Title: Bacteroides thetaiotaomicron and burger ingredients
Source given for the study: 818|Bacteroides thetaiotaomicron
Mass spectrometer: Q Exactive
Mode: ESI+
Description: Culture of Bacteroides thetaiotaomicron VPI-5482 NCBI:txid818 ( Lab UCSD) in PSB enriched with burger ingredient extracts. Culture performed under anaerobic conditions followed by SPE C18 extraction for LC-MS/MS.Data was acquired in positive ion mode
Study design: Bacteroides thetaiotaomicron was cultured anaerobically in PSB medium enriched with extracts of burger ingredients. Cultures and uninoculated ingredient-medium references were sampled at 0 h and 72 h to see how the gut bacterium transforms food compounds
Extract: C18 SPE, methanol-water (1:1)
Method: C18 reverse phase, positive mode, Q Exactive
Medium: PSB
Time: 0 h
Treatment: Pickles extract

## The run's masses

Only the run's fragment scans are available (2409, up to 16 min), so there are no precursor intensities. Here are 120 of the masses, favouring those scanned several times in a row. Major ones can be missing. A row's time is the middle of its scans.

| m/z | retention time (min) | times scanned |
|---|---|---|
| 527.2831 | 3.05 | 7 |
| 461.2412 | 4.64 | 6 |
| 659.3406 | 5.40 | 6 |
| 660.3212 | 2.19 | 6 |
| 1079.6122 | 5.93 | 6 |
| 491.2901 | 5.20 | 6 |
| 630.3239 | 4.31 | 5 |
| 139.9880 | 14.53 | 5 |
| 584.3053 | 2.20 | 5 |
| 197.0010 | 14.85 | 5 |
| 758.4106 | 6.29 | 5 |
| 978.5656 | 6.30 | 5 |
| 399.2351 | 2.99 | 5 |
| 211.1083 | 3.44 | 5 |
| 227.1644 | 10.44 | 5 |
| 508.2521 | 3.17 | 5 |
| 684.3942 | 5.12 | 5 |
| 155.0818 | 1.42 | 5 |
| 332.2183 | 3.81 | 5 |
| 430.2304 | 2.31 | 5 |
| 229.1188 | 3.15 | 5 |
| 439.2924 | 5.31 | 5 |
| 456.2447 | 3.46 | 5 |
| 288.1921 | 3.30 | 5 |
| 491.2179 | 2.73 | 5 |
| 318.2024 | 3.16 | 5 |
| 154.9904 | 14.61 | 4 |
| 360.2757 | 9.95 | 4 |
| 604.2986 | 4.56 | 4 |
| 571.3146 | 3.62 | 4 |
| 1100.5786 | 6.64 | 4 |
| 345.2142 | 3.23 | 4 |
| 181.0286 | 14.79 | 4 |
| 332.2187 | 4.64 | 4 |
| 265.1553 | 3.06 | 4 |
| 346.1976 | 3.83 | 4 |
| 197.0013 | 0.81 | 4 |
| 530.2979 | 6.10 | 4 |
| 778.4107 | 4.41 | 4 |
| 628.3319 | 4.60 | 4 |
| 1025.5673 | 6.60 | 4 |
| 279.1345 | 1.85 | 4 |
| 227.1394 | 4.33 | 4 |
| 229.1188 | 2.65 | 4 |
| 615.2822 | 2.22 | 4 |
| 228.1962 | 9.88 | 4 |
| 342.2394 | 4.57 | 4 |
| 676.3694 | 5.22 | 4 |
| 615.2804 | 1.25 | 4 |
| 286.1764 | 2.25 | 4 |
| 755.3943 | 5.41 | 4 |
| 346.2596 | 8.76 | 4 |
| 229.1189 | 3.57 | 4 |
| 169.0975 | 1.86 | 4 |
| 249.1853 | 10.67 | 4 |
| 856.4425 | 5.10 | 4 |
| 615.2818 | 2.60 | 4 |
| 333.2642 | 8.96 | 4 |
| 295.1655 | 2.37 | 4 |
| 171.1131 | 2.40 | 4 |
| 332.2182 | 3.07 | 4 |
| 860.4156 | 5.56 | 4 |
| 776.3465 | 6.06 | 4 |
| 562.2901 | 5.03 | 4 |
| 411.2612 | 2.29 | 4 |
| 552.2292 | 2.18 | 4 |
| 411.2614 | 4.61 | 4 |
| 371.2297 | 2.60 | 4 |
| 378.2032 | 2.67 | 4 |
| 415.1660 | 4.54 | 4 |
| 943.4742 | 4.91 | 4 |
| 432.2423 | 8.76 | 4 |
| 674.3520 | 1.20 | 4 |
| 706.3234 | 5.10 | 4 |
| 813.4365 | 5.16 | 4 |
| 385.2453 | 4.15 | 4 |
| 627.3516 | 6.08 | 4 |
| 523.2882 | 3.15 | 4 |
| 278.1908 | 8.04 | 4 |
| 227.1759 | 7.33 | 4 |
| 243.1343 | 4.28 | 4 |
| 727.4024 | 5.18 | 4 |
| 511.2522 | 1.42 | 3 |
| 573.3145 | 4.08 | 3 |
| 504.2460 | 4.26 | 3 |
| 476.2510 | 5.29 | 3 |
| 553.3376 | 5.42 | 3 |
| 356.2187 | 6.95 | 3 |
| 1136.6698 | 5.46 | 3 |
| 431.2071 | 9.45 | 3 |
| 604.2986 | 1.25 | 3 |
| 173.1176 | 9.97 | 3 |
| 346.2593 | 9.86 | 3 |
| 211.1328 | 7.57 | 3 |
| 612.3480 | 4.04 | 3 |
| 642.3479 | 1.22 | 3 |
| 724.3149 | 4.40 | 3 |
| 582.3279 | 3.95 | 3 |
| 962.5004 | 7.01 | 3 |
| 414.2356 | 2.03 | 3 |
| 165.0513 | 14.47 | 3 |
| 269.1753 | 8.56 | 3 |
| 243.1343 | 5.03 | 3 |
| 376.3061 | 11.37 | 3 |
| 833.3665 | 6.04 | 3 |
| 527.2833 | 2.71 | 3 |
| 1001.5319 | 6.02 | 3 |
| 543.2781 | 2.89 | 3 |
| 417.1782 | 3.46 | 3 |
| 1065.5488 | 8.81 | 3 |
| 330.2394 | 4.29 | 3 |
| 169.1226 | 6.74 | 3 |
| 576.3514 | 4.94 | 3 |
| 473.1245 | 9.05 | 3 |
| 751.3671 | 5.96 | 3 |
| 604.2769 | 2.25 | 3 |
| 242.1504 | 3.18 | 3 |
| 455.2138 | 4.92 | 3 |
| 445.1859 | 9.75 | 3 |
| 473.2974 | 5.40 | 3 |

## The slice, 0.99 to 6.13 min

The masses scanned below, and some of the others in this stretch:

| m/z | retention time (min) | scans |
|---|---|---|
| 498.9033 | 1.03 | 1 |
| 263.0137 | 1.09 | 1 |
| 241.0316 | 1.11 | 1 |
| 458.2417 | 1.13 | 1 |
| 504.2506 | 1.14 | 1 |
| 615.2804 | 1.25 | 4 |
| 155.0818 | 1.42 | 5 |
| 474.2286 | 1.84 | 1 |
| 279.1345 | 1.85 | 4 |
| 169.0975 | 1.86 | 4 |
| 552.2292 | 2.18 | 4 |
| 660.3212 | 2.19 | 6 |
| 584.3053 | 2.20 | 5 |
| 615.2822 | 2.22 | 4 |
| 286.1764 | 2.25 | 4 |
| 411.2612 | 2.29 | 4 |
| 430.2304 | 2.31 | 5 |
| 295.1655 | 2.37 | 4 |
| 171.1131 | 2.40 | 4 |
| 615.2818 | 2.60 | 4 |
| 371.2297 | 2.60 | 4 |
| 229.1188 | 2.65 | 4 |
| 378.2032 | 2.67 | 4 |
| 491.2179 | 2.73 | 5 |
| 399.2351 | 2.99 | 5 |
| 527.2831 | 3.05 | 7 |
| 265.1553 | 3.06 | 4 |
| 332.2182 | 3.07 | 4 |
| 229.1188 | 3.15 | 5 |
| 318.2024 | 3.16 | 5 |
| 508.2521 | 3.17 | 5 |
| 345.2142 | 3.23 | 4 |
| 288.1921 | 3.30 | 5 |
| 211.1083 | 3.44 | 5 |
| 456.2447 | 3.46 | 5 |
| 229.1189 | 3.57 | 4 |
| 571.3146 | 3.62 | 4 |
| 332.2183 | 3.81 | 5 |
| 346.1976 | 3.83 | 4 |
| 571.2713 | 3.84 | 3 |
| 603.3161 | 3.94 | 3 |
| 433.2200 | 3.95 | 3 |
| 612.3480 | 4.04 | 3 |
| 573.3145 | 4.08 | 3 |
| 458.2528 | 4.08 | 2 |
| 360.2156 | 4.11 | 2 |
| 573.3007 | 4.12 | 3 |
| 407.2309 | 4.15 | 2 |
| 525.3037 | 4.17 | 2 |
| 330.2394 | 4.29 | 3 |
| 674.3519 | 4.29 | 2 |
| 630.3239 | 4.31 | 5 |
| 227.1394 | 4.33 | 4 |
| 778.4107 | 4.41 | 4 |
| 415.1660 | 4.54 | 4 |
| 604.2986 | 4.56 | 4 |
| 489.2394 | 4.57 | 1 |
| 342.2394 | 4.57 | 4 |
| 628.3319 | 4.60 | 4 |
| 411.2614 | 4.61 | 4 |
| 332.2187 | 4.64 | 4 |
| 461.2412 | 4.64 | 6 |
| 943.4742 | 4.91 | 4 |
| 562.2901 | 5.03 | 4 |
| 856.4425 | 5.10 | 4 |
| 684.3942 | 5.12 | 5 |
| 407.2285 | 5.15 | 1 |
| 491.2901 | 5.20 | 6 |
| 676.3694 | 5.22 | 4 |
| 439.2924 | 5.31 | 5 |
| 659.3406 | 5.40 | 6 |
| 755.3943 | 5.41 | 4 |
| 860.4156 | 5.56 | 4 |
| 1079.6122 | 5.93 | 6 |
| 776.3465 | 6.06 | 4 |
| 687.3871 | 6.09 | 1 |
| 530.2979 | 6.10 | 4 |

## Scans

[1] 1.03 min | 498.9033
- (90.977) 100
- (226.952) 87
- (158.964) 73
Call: Reads as salt cluster ion.

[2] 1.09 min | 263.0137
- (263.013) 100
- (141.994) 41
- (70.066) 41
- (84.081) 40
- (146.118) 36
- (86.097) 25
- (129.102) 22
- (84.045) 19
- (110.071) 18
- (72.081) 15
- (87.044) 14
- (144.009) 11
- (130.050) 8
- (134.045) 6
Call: [M+Na]+ of C6H12N2O4S2, probably Cystine, NC(CSSCC(N)C(=O)O)C(=O)O. Likely class: Carboxylic acids and derivatives. Another ion of the same compound would help confirm this.
Assigned peaks: 70.066 = C4H8N+ loss of C2H4NNaO4S2; 72.081 = C4H10N+ loss of C2H2NNaO4S2; 84.045 = C4H6NO+ loss of C2H6NNaO3S2; 84.081 = C5H10N+ loss of CH2NNaO4S2; 86.097 = C5H12N+ loss of CNNaO4S2; 87.044 = C4H7O2+ loss of C2H5N2NaO2S2; 130.050 = C5H8NO3+ loss of CH4NNaOS2; 134.045 = C4H8NO4+ loss of C2H4NNaS2; 141.994 = C3H5NNaO2S+ loss of C3H7NO2S; 144.009 = C3H7NNaO2S+ loss of C3H5NO2S; 263.013 = precursor

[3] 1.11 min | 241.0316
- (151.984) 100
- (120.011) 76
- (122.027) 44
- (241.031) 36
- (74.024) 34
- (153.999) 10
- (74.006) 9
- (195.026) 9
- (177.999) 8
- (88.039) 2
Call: Appears at about the same time as scan 2, and together they fit one molecule, C6H12N2O4S2, as [M+Na]+ there and [M+H]+ here. Level 2: Cystine | C6H12N2O4S2 | [M+H]+ | NC(CSSCC(N)C(=O)O)C(=O)O. Belongs to Organic acids and derivatives / Carboxylic acids and derivatives.
Assigned peaks: 74.006 = C2H4NS+ loss of C4H9NO4S; 74.024 = C2H4NO2+ loss of C4H9NO2S2; 88.039 = C3H6NO2+ loss of C3H7NO2S2; 120.011 = C3H6NO2S+ loss of C3H7NO2S; 122.027 = C3H8NO2S+ loss of C3H5NO2S; 151.984 = C3H6NO2S2+ loss of C3H7NO2; 153.999 = C3H8NO2S2+ loss of C3H5NO2; 177.999 = C5H8NO2S2+ loss of CH5NO2; 195.026 = C5H11N2O2S2+ loss of CH2O2; 241.031 = precursor

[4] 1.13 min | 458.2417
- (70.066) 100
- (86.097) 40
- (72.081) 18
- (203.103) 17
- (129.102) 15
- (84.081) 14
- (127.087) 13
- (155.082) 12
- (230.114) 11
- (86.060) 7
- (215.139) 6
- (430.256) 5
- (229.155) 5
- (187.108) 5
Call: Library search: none. Formula: undetermined. Small ions: 155.082 C7H11N2O2+, 129.102 C6H13N2O+, 127.087 C6H11N2O+, 86.097 C5H12N+, 86.060 C4H8NO+, 84.081 C5H10N+, 72.081 C4H10N+, 70.066 C4H8N+. Often a marker: 86.097 (leucine or isoleucine immonium), 70.066 (proline immonium); isomers are possible.

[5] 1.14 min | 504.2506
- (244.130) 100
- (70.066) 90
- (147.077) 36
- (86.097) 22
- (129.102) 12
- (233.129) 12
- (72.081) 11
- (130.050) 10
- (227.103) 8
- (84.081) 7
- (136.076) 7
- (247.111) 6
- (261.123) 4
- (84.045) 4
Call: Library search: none. Candidate ion formulas, none certain: C29H34N3O5+, score 0.13. Small ions: 147.077 C5H11N2O3+, 136.076 C8H10NO+, 130.050 C5H8NO3+, 129.102 C6H13N2O+, 86.097 C5H12N+, 84.081 C5H10N+, 72.081 C4H10N+, 70.066 C4H8N+. Often a marker: 86.097 (leucine or isoleucine immonium), 70.066 (proline immonium); isomers are possible.

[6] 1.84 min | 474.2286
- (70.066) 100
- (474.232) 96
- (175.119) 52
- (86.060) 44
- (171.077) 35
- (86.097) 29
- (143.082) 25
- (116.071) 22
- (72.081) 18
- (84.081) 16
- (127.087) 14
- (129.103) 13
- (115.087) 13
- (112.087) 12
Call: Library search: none. Formula: undetermined. Small ions: 171.077 C7H11N2O3+, 143.082 C6H11N2O2+, 129.103 C6H13N2O+, 127.087 C6H11N2O+, 116.071 C5H10NO2+, 115.087 C5H11N2O+, 112.087 C5H10N3+, 86.097 C5H12N+, 86.060 C4H8NO+, 84.081 C5H10N+, 72.081 C4H10N+, 70.066 C4H8N+. Often a marker: 86.097 (leucine or isoleucine immonium), 84.081 (lysine or pipecolate immonium), 70.066 (proline immonium); isomers are possible.

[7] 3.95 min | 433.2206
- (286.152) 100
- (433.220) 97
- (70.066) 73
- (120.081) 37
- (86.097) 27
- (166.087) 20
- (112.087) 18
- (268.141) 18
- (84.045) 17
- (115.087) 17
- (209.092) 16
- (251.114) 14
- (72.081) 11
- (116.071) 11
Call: Ion C20H29N6O5+, likely [M+H]+ of C20H28N6O5; structure open.
Assigned peaks: 70.066 = C4H8N+; 72.081 = C4H10N+; 84.045 = C4H6NO+; 86.097 = C5H12N+; 112.087 = C5H10N3+; 115.087 = C5H11N2O+; 116.071 = C5H10NO2+; 120.081 = C8H10N+; 166.087 = C9H12NO2+; 209.092 = C10H13N2O3+; 251.114 = C11H15N4O3+ loss of C9H14N2O2; 268.141 = C11H18N5O3+ loss of C9H11NO2; 286.152 = C11H20N5O4+ loss of C9H9NO; 433.220 = precursor
Ranked candidates: N=C(N)NCCCC(NC(=O)C1CCC(=O)N1)C(=O)NC(Cc1ccccc1)C(=O)O as [M+H]+ (in silico) (0.16); Glu-Arg-Phe, NC(N)=NCCCC(NC(=O)C(N)CCC(=O)O)C(=O)NC(Cc1ccccc1)C(=O)O as [M+H-H2O]+ (0.05); not listed (0.79)

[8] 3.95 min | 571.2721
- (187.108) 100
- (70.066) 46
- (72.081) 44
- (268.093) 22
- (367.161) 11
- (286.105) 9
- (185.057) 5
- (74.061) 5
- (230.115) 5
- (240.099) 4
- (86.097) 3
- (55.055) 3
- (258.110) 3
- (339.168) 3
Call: Ion formula probably C24H39N6O10+.
Assigned peaks: 70.066 = C4H8N+; 72.081 = C4H10N+; 74.061 = C3H8NO+; 187.108 = C8H15N2O3+; 268.093 = C11H14N3O5+; 286.105 = C11H16N3O6+

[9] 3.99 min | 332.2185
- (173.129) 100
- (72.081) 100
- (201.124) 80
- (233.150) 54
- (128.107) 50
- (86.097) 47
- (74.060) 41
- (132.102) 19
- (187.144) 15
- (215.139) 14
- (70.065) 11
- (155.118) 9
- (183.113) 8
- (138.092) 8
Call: Ion C15H30N3O5+, likely [M+H]+ of C15H29N3O5; structure open.
Assigned peaks: 70.065 = C4H8N+; 72.081 = C4H10N+; 74.060 = C3H8NO+; 86.097 = C5H12N+; 128.107 = C7H14NO+; 132.102 = C6H14NO2+; 138.092 = C8H12NO+ loss of C7H18N2O4; 155.118 = C8H15N2O+ loss of C7H15NO4; 173.129 = C8H17N2O2+ loss of C7H13NO3; 183.113 = C9H15N2O2+ loss of C6H15NO3; 187.144 = C9H19N2O2+ loss of C6H11NO3; 201.124 = C9H17N2O3+ loss of C6H13NO2; 215.139 = C10H19N2O3+ loss of C5H11NO2; 233.150 = C10H21N2O4+ loss of C5H9NO
Ranked candidates for C15H29N3O5 [M+H]+: Thr-Val-Leu, CC(C)CC(NC(=O)C(NC(=O)C(N)C(C)O)C(C)C)C(=O)O (0.20); Thr-Val-Ile, CCC(C)C(NC(=O)C(NC(=O)C(N)C(C)O)C(C)C)C(=O)O (0.14); not listed (0.66)

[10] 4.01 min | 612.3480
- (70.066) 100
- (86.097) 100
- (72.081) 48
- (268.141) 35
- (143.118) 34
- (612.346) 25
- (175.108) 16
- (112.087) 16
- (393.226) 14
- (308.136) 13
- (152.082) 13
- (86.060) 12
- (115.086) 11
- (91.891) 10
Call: Ion C26H46N9O8+, likely [M+H]+ of C26H45N9O8; structure open. This scan alone may not settle the call.
Assigned peaks: 70.066 = C4H8N+; 72.081 = C4H10N+; 86.060 = C4H8NO+; 86.097 = C5H12N+; 112.087 = C5H10N3+; 115.086 = C5H11N2O+; 143.118 = C7H15N2O+; 152.082 = C7H10N3O+; 175.108 = C7H15N2O3+; 268.141 = C11H18N5O3+; 308.136 = C13H18N5O4+; 393.226 = C18H29N6O4+; 612.346 = precursor

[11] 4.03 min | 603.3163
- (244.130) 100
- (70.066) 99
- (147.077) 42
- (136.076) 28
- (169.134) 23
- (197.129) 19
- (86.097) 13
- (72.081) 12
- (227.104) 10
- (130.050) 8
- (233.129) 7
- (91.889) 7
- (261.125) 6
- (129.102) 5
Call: Likely CC(C)C(N)C(=O)N1CCCC1C(=O)NC(Cc1ccc(O)cc1)C(=O)N1CCCC1C(=O)NC(CCC(N)=O)C(=O)O or a close isomer (C29H42N6O8, [M+H]+). Likely class: Polypeptides.
Assigned peaks: 70.066 = C4H8N+; 72.081 = C4H10N+; 86.097 = C5H12N+; 129.102 = C6H13N2O+; 130.050 = C5H8NO3+; 136.076 = C8H10NO+; 147.077 = C5H11N2O3+; 169.134 = C9H17N2O+; 197.129 = C10H17N2O2+; 233.129 = C13H17N2O2+; 244.130 = C10H18N3O4+

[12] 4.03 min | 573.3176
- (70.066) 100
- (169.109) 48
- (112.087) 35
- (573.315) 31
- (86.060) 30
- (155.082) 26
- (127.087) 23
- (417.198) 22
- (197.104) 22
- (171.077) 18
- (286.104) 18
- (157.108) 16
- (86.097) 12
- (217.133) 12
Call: [M+H]+ of C27H40N8O6; a weak lead is NC(N)=NCCCC(N)C(=O)NCC(=O)N1CCCC1C(=O)NC(Cc1ccccc1)C(=O)N1CCCC1C(=O)O or something close to it.
Assigned peaks: 70.066 = C4H8N+; 86.060 = C4H8NO+; 86.097 = C5H12N+; 112.087 = C5H10N3+; 127.087 = C6H11N2O+; 155.082 = C7H11N2O2+; 157.108 = C6H13N4O+; 169.109 = C7H13N4O+; 171.077 = C7H11N2O3+; 197.104 = C8H13N4O2+; 217.133 = C13H17N2O+; 286.104 = C11H16N3O6+; 573.315 = precursor
Ranked candidates for C27H40N8O6 [M+H]+: NC(N)=NCCCC(N)C(=O)NCC(=O)N1CCCC1C(=O)NC(Cc1ccccc1)C(=O)N1CCCC1C(=O)O (0.42); not listed (0.58)

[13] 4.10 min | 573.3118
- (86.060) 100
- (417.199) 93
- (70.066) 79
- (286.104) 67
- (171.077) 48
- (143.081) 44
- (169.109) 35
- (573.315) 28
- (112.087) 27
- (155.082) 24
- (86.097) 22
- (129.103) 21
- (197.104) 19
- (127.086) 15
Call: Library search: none. Candidate ion formulas, none certain: C26H45N4O10+, score 0.10. Small ions: 171.077 C7H11N2O3+, 169.109 C7H13N4O+, 155.082 C7H11N2O2+, 143.081 C6H11N2O2+, 129.103 C6H13N2O+, 127.086 C6H11N2O+, 112.087 C5H10N3+, 86.097 C5H12N+, 86.060 C4H8NO+, 70.066 C4H8N+. Often a marker: 86.097 (leucine or isoleucine immonium), 70.066 (proline immonium); isomers are possible.

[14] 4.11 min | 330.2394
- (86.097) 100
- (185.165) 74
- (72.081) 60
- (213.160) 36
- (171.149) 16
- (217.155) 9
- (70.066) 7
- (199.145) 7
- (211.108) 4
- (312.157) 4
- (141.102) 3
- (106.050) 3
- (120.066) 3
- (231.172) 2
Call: [M+H]+ of C16H31N3O4; a weak lead is Val-Val-Ile, CCC(C)C(NC(=O)C(NC(=O)C(N)C(C)C)C(C)C)C(=O)O or something close to it. Likely class: Polypeptides.
Assigned peaks: 70.066 = C4H8N+; 72.081 = C4H10N+; 86.097 = C5H12N+; 171.149 = C9H19N2O+ loss of C7H13NO3; 185.165 = C10H21N2O+ loss of C6H11NO3; 199.145 = C10H19N2O2+ loss of C6H13NO2; 213.160 = C11H21N2O2+ loss of C5H11NO2; 217.155 = C10H21N2O3+ loss of C6H11NO
Ranked candidates for C16H31N3O4 [M+H]+: Val-Val-Ile, CCC(C)C(NC(=O)C(NC(=O)C(N)C(C)C)C(C)C)C(=O)O (0.21); Val-Ile-Val, CCC(C)C(NC(=O)C(N)C(C)C)C(=O)NC(C(=O)O)C(C)C (0.13); not listed (0.66)

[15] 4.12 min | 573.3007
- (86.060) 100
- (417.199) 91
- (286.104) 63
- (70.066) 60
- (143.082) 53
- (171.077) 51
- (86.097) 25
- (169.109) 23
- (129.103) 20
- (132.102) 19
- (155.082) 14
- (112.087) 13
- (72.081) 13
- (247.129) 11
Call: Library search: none. Formula: undetermined. Small ions: 171.077 C7H11N2O3+, 169.109 C7H13N4O+, 155.082 C7H11N2O2+, 143.082 C6H11N2O2+, 132.102 C6H14NO2+, 129.103 C6H13N2O+, 112.087 C5H10N3+, 86.097 C5H12N+, 86.060 C4H8NO+, 72.081 C4H10N+, 70.066 C4H8N+. Often a marker: 86.097 (leucine or isoleucine immonium), 70.066 (proline immonium); isomers are possible.

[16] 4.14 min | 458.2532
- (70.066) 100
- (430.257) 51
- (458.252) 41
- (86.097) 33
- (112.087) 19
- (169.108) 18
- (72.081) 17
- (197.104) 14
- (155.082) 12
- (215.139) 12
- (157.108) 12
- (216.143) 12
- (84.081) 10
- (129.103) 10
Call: Ion formula probably C22H32N7O4+.
Assigned peaks: 70.066 = C4H8N+; 72.081 = C4H10N+; 84.081 = C5H10N+; 86.097 = C5H12N+; 112.087 = C5H10N3+; 129.103 = C6H13N2O+; 155.082 = C7H11N2O2+; 157.108 = C6H13N4O+; 169.108 = C7H13N4O+; 197.104 = C8H13N4O2+; 215.139 = C10H19N2O3+; 430.257 = C21H32N7O3+ loss of CO; 458.252 = precursor
Ranked candidates for C22H31N7O4 [M+H]+: N=C(N)NCCCC1NC(=O)CNC(=O)C2CCCN2C(=O)C(Cc2ccccc2)NC1=O (in silico) (0.08); N=C(N)NCCCC1NC(=O)C(Cc2ccccc2)NC(=O)C2CCCN2C(=O)CNC1=O (in silico) (0.04); not listed (0.88)

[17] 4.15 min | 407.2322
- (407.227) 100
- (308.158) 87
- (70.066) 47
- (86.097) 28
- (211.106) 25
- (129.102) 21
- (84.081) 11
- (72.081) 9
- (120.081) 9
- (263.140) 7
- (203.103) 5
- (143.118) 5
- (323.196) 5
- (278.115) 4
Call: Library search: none. Formula: undetermined. Small ions: 143.118 C7H15N2O+, 129.102 C6H13N2O+, 120.081 C8H10N+, 86.097 C5H12N+, 84.081 C5H10N+, 72.081 C4H10N+, 70.066 C4H8N+. Often a marker: 86.097 (leucine or isoleucine immonium), 70.066 (proline immonium); isomers are possible.

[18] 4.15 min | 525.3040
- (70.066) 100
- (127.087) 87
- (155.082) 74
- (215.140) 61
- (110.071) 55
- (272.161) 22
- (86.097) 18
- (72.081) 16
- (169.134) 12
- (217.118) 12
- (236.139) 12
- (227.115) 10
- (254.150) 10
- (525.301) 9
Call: Ion formula probably C24H41N6O7+.
Assigned peaks: 70.066 = C4H8N+; 72.081 = C4H10N+; 86.097 = C5H12N+; 110.071 = C5H8N3+; 127.087 = C6H11N2O+; 155.082 = C7H11N2O2+; 169.134 = C9H17N2O+; 215.140 = C10H19N2O3+; 217.118 = C9H17N2O4+; 227.115 = C9H15N4O3+; 236.139 = C12H18N3O2+; 254.150 = C12H20N3O3+; 272.161 = C12H22N3O4+; 525.301 = precursor

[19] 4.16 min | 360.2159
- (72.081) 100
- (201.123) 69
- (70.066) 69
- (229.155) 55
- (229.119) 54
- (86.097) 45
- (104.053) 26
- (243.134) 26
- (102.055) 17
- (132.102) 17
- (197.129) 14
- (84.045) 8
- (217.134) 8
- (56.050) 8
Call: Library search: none. Formula: undetermined. Small ions: 132.102 C6H14NO2+, 102.055 C4H8NO2+, 86.097 C5H12N+, 84.045 C4H6NO+, 72.081 C4H10N+, 70.066 C4H8N+, 56.050 C3H6N+. Often a marker: 86.097 (leucine or isoleucine immonium), 70.066 (proline immonium); isomers are possible.

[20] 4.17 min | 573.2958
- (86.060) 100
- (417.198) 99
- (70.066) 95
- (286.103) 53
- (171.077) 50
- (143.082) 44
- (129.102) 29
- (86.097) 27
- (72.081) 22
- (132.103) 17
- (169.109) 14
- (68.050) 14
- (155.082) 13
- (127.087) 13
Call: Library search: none. Formula: undetermined. Small ions: 171.077 C7H11N2O3+, 155.082 C7H11N2O2+, 143.082 C6H11N2O2+, 132.103 C6H14NO2+, 129.102 C6H13N2O+, 127.087 C6H11N2O+, 86.097 C5H12N+, 86.060 C4H8NO+, 72.081 C4H10N+, 70.066 C4H8N+, 68.050 C4H6N+. Often a marker: 86.097 (leucine or isoleucine immonium), 70.066 (proline immonium); isomers are possible.

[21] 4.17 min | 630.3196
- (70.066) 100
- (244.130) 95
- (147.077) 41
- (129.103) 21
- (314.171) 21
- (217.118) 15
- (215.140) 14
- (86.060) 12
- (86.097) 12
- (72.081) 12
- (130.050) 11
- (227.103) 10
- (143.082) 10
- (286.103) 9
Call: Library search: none. Candidate ion formulas, none certain: C24H48N5O14+, score 0.40. Small ions: 147.077 C5H11N2O3+, 143.082 C6H11N2O2+, 130.050 C5H8NO3+, 129.103 C6H13N2O+, 86.097 C5H12N+, 86.060 C4H8NO+, 72.081 C4H10N+, 70.066 C4H8N+. Often a marker: 70.066 (proline immonium); isomers are possible.

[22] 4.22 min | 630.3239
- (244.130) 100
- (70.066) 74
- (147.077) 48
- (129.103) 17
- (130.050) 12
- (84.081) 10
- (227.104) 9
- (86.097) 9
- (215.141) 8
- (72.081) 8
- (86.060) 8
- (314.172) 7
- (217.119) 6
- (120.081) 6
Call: Ion C30H44N7O8+, likely [M+H]+ of C30H43N7O8; structure open. Likely class: Polypeptides. This scan alone may not settle the call.
Assigned peaks: 70.066 = C4H8N+; 72.081 = C4H10N+; 84.081 = C5H10N+; 86.060 = C4H8NO+; 86.097 = C5H12N+; 120.081 = C8H10N+; 129.103 = C6H13N2O+; 130.050 = C5H8NO3+; 147.077 = C5H11N2O3+; 217.119 = C9H17N2O4+; 227.104 = C11H11N6+; 244.130 = C10H18N3O4+
Ranked candidates for C30H43N7O8 [M+H]+: NCCCCC(NC(=O)C1CCC(=O)N1)C(=O)NC(Cc1ccccc1)C(=O)N1CCCC1C(=O)NC(CCC(N)=O)C(=O)O (in silico) (0.18); not listed (0.82)

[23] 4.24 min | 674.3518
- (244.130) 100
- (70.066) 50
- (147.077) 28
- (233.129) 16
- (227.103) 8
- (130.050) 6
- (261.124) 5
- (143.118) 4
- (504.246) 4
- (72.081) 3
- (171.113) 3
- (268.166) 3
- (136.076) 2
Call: [M+H]+ of C32H47N7O9; a weak lead is CC(N)C(=O)NC(C(=O)N1CCCC1C(=O)NC(Cc1ccc(O)cc1)C(=O)N1CCCC1C(=O)NC(CCC(N)=O)C(=O)O)C(C)C or something close to it. Likely class: Carboxylic acids and derivatives.
Assigned peaks: 70.066 = C4H8N+; 130.050 = C5H8NO3+; 143.118 = C7H15N2O+; 147.077 = C5H11N2O3+; 227.103 = C10H15N2O4+; 233.129 = C13H17N2O2+; 244.130 = C10H18N3O4+; 261.124 = C14H17N2O3+
Ranked candidates for C32H47N7O9 [M+H]+: CC(N)C(=O)NC(C(=O)N1CCCC1C(=O)NC(Cc1ccc(O)cc1)C(=O)N1CCCC1C(=O)NC(CCC(N)=O)C(=O)O)C(C)C (0.38); not listed (0.62)

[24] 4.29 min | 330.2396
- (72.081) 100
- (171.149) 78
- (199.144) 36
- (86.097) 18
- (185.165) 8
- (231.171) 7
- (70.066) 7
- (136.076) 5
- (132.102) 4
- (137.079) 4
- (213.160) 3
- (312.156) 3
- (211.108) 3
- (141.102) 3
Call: Ion C16H32N3O4+, likely [M+H]+ of C16H31N3O4; structure open.
Assigned peaks: 70.066 = C4H8N+; 72.081 = C4H10N+; 86.097 = C5H12N+; 132.102 = C6H14NO2+ loss of C10H18N2O2; 136.076 = C8H10NO+; 171.149 = C9H19N2O+ loss of C7H13NO3; 185.165 = C10H21N2O+ loss of C6H11NO3; 199.144 = C10H19N2O2+ loss of C6H13NO2; 231.171 = C11H23N2O3+ loss of C5H9NO
Ranked candidates for C16H31N3O4 [M+H]+: Val-Val-Leu, CC(C)CC(NC(=O)C(NC(=O)C(N)C(C)C)C(C)C)C(=O)O (0.29); Val-Val-Ile, CCC(C)C(NC(=O)C(NC(=O)C(N)C(C)C)C(C)C)C(=O)O (0.18); not listed (0.53)

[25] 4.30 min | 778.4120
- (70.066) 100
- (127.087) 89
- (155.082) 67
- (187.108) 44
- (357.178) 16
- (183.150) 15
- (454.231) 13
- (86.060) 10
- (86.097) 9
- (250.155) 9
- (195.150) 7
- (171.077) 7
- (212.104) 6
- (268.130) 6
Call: Ion C35H56N9O11+, likely [M+H]+ of C35H55N9O11; structure open. Likely class: Polypeptides.
Assigned peaks: 70.066 = C4H8N+; 86.060 = C4H8NO+; 86.097 = C5H12N+; 127.087 = C6H11N2O+; 155.082 = C7H11N2O2+; 171.077 = C7H11N2O3+; 183.150 = C10H19N2O+; 187.108 = C8H15N2O3+; 195.150 = C11H19N2O+; 212.104 = C9H14N3O3+; 250.155 = C13H20N3O2+; 268.130 = C12H18N3O4+
Ranked candidates for C35H55N9O11 [M+H]+: CC(C)CC(NC(=O)C1CCCN1C(=O)CN)C(=O)NCC(=O)N1CCCC1C(=O)N1CC(O)CC1C(=O)NCC(=O)N1CCCC1C(=O)NC(C)C(=O)O (in silico) (0.11); not listed (0.89)

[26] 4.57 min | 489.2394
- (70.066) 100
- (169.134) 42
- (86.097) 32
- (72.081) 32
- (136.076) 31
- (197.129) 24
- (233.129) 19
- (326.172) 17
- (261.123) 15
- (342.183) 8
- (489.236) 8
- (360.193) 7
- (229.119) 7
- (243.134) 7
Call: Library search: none. Candidate ion formulas, none certain: C29H33N2O5+, score 0.64. Top candidate: [M+H]+ of C29H32N2O5. Under C29H33N2O5+: assigned ions: 261.123 C14H17N2O3+, 243.134 C11H19N2O4+, 233.129 C13H17N2O2+, 229.119 C10H17N2O4+, 197.129 C10H17N2O2+, 169.134 C9H17N2O+, 136.076 C8H10NO+, 86.097 C5H12N+, 72.081 C4H10N+, 70.066 C4H8N+.

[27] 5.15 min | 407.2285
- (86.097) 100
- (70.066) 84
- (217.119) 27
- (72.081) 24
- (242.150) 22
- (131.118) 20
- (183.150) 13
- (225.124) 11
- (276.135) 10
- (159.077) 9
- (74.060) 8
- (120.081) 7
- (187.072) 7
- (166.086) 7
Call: Ion formula probably C20H31N4O5+. Another ion of the same compound would help confirm this.
Assigned peaks: 70.066 = C4H8N+; 72.081 = C4H10N+; 74.060 = C3H8NO+; 86.097 = C5H12N+; 120.081 = C8H10N+; 131.118 = C6H15N2O+; 159.077 = C6H11N2O3+; 166.086 = C9H12NO2+; 183.150 = C10H19N2O+; 187.072 = C7H11N2O4+; 217.119 = C9H17N2O4+ loss of C11H14N2O; 225.124 = C11H17N2O3+ loss of C9H14N2O2; 242.150 = C11H20N3O3+ loss of C9H11NO2; 276.135 = C14H18N3O3+ loss of C6H13NO2

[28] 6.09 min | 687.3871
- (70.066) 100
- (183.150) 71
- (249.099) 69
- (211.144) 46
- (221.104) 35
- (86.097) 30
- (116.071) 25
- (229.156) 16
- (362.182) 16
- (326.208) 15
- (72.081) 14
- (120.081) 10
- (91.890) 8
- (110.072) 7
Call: Ion C33H51N8O8+, likely [M+H]+ of C33H50N8O8; structure open. Likely class: Polypeptides.
Assigned peaks: 70.066 = C4H8N+; 72.081 = C4H10N+; 86.097 = C5H12N+; 110.072 = C5H8N3+; 116.071 = C5H10NO2+; 120.081 = C8H10N+; 183.150 = C10H19N2O+; 211.144 = C11H19N2O2+; 221.104 = C10H13N4O2+; 229.156 = C11H21N2O3+; 249.099 = C11H13N4O3+; 326.208 = C16H28N3O4+

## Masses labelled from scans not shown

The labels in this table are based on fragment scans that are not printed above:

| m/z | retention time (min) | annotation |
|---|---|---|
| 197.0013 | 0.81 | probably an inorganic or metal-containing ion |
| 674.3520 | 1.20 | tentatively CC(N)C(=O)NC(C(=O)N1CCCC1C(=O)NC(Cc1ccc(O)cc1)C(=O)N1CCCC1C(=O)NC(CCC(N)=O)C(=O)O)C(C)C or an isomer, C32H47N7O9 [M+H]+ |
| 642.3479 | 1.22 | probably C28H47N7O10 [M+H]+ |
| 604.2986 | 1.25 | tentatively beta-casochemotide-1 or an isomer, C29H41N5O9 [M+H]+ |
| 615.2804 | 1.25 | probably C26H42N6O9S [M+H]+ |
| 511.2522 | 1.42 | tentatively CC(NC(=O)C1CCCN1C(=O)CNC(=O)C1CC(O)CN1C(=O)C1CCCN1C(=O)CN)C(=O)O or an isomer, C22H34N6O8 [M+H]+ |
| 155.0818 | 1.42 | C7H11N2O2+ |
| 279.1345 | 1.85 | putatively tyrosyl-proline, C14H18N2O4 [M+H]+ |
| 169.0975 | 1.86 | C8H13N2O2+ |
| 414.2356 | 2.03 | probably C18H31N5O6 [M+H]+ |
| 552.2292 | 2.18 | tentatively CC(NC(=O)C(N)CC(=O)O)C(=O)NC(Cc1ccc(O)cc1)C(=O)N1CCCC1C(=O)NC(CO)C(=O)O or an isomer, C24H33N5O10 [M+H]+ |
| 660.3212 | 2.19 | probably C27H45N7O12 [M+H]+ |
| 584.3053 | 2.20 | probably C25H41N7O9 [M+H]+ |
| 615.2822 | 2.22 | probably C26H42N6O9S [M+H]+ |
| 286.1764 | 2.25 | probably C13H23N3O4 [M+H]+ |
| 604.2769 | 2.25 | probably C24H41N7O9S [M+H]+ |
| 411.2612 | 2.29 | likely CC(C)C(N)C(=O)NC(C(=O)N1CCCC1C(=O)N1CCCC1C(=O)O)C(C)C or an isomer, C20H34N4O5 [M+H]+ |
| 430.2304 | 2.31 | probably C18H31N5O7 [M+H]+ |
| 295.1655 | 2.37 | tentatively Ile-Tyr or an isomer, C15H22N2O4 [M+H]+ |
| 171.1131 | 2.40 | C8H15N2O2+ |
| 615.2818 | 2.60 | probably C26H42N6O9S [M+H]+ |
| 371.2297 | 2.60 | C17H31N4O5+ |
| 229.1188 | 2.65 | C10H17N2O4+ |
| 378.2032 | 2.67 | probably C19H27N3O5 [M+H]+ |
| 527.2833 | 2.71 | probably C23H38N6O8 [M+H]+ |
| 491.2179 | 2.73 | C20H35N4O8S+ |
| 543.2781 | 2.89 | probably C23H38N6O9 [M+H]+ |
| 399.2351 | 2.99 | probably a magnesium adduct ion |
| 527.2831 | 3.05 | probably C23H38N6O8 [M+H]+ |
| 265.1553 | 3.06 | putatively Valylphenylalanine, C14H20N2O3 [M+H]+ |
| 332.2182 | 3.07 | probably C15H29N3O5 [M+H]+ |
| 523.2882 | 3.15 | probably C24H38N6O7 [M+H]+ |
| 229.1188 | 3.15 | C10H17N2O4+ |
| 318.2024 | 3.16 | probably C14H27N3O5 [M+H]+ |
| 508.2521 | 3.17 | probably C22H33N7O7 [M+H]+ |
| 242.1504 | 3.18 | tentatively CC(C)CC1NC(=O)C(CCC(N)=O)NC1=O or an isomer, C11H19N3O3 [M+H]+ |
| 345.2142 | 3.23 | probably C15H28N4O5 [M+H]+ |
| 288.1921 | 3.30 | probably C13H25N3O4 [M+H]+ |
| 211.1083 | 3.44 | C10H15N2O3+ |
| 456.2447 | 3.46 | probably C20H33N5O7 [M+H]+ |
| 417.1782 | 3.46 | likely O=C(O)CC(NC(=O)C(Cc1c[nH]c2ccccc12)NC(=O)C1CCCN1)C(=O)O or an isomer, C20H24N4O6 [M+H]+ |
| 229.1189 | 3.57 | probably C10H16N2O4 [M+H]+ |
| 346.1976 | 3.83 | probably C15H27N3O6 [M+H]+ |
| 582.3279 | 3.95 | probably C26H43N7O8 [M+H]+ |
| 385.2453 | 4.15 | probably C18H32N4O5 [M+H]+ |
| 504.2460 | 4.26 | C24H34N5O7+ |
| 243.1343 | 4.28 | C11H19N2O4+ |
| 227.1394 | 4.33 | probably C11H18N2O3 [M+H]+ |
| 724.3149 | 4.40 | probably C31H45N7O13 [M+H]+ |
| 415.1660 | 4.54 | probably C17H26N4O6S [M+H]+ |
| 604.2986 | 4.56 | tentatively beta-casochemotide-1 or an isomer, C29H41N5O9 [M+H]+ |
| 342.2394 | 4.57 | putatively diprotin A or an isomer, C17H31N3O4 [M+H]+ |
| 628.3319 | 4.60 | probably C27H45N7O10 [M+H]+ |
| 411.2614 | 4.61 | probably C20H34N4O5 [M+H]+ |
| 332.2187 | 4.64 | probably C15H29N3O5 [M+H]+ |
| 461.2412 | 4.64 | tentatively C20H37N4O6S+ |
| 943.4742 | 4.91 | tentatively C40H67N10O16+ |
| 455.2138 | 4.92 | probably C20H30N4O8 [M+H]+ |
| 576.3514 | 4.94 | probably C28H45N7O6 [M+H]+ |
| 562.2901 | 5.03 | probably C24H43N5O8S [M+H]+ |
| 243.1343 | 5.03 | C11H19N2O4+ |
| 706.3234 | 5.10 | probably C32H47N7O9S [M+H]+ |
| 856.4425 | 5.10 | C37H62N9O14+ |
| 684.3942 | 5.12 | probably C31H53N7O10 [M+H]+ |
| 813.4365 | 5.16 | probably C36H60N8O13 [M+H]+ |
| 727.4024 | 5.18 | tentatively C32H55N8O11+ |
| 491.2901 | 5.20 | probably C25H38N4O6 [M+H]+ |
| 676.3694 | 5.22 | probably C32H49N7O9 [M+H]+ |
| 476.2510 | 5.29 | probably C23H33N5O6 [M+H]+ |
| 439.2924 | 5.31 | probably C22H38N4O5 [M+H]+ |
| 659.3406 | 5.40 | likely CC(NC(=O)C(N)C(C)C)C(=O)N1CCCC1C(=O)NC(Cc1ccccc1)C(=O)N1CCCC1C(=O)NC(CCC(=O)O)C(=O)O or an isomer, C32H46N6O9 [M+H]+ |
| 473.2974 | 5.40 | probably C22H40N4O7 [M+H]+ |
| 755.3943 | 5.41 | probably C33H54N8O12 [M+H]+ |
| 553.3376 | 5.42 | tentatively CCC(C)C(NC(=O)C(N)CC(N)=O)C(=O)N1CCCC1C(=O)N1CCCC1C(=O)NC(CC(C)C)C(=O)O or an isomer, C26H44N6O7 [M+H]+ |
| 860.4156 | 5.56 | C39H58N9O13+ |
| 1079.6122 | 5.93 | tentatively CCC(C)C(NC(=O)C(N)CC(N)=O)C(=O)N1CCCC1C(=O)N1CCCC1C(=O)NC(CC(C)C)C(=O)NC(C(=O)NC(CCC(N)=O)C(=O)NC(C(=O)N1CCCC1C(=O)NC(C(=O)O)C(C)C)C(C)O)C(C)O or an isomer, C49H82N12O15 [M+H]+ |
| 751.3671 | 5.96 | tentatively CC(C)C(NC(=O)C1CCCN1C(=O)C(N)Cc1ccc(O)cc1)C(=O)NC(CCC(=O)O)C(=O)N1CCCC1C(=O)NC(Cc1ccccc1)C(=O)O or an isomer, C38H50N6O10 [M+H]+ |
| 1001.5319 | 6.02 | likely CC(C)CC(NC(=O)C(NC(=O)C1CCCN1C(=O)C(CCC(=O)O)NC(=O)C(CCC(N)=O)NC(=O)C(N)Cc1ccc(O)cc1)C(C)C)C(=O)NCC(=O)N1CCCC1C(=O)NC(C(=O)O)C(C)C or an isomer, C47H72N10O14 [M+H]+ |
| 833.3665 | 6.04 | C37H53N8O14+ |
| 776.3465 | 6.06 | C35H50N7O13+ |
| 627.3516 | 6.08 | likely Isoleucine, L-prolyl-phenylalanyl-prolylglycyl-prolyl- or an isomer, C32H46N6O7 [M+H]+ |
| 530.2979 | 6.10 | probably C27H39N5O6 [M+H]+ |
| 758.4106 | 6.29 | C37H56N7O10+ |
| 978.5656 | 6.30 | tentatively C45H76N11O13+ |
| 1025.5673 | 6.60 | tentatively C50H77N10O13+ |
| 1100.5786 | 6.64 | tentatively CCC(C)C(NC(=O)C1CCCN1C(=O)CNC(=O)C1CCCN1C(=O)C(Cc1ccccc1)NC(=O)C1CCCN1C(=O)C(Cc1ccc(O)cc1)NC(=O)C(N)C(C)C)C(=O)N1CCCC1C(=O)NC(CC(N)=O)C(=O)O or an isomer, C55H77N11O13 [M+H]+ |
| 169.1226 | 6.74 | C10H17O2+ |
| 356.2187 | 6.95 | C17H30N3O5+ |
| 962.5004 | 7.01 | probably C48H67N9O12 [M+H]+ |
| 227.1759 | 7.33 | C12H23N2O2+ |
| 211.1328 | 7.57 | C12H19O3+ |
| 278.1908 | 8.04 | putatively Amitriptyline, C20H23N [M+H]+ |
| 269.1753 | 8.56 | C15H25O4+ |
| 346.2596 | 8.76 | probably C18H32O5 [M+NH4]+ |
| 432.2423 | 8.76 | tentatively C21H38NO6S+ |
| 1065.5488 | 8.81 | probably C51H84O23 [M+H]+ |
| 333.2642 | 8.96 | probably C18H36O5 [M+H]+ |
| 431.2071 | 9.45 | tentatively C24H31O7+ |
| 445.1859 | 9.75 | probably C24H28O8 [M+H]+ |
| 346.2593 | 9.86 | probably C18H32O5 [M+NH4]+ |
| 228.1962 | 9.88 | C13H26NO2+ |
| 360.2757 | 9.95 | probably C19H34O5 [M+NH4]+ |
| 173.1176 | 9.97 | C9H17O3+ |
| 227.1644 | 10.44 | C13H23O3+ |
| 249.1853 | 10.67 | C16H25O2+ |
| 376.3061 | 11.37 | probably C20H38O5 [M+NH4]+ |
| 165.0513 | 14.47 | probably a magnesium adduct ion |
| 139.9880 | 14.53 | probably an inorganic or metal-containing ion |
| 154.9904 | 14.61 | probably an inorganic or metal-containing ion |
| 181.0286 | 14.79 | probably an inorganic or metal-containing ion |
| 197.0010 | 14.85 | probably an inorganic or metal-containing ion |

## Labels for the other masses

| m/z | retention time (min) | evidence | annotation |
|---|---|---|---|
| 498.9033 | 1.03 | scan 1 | probably a salt cluster ion |
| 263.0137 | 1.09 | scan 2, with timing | probably [M+Na]+ of the molecule that gives 241.0316 (putatively Cystine) |
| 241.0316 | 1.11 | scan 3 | putatively Cystine, C6H12N2O4S2 [M+H]+ |
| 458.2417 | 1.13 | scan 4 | unlabelled |
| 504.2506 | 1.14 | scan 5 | unlabelled |
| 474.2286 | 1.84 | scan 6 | unlabelled |
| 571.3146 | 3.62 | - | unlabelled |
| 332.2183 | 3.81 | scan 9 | probably C15H29N3O5 [M+H]+ |
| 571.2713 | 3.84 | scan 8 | tentatively C24H39N6O10+ |
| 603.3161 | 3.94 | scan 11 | likely CC(C)C(N)C(=O)N1CCCC1C(=O)NC(Cc1ccc(O)cc1)C(=O)N1CCCC1C(=O)NC(CCC(N)=O)C(=O)O or an isomer, C29H42N6O8 [M+H]+ |
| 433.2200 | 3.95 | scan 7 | probably C20H28N6O5 [M+H]+ |
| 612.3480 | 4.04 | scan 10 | probably C26H45N9O8 [M+H]+ |
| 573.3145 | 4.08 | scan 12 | tentatively NC(N)=NCCCC(N)C(=O)NCC(=O)N1CCCC1C(=O)NC(Cc1ccccc1)C(=O)N1CCCC1C(=O)O or an isomer, C27H40N8O6 [M+H]+ |
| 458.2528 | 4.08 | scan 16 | tentatively C22H32N7O4+ |
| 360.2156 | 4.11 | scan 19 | unlabelled |
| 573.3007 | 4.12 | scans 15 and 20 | unlabelled |
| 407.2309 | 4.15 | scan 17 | unlabelled |
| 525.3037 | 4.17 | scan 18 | tentatively C24H41N6O7+ |
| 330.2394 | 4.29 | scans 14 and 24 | tentatively Val-Val-Ile or an isomer, C16H31N3O4 [M+H]+ |
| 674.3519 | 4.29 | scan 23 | tentatively CC(N)C(=O)NC(C(=O)N1CCCC1C(=O)NC(Cc1ccc(O)cc1)C(=O)N1CCCC1C(=O)NC(CCC(N)=O)C(=O)O)C(C)C or an isomer, C32H47N7O9 [M+H]+ |
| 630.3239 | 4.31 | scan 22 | probably C30H43N7O8 [M+H]+ |
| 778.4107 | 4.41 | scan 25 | probably C35H55N9O11 [M+H]+ |
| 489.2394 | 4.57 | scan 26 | unlabelled |
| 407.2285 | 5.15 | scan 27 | tentatively C20H31N4O5+ |
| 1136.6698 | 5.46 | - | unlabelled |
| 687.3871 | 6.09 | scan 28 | probably C33H50N8O8 [M+H]+ |
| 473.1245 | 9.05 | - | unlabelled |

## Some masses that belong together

- At 1.11 min, 2 masses probably come from one molecule, putatively Cystine (C6H12N2O4S2): 241.0316 [M+H]+ and 263.0137 [M+Na]+.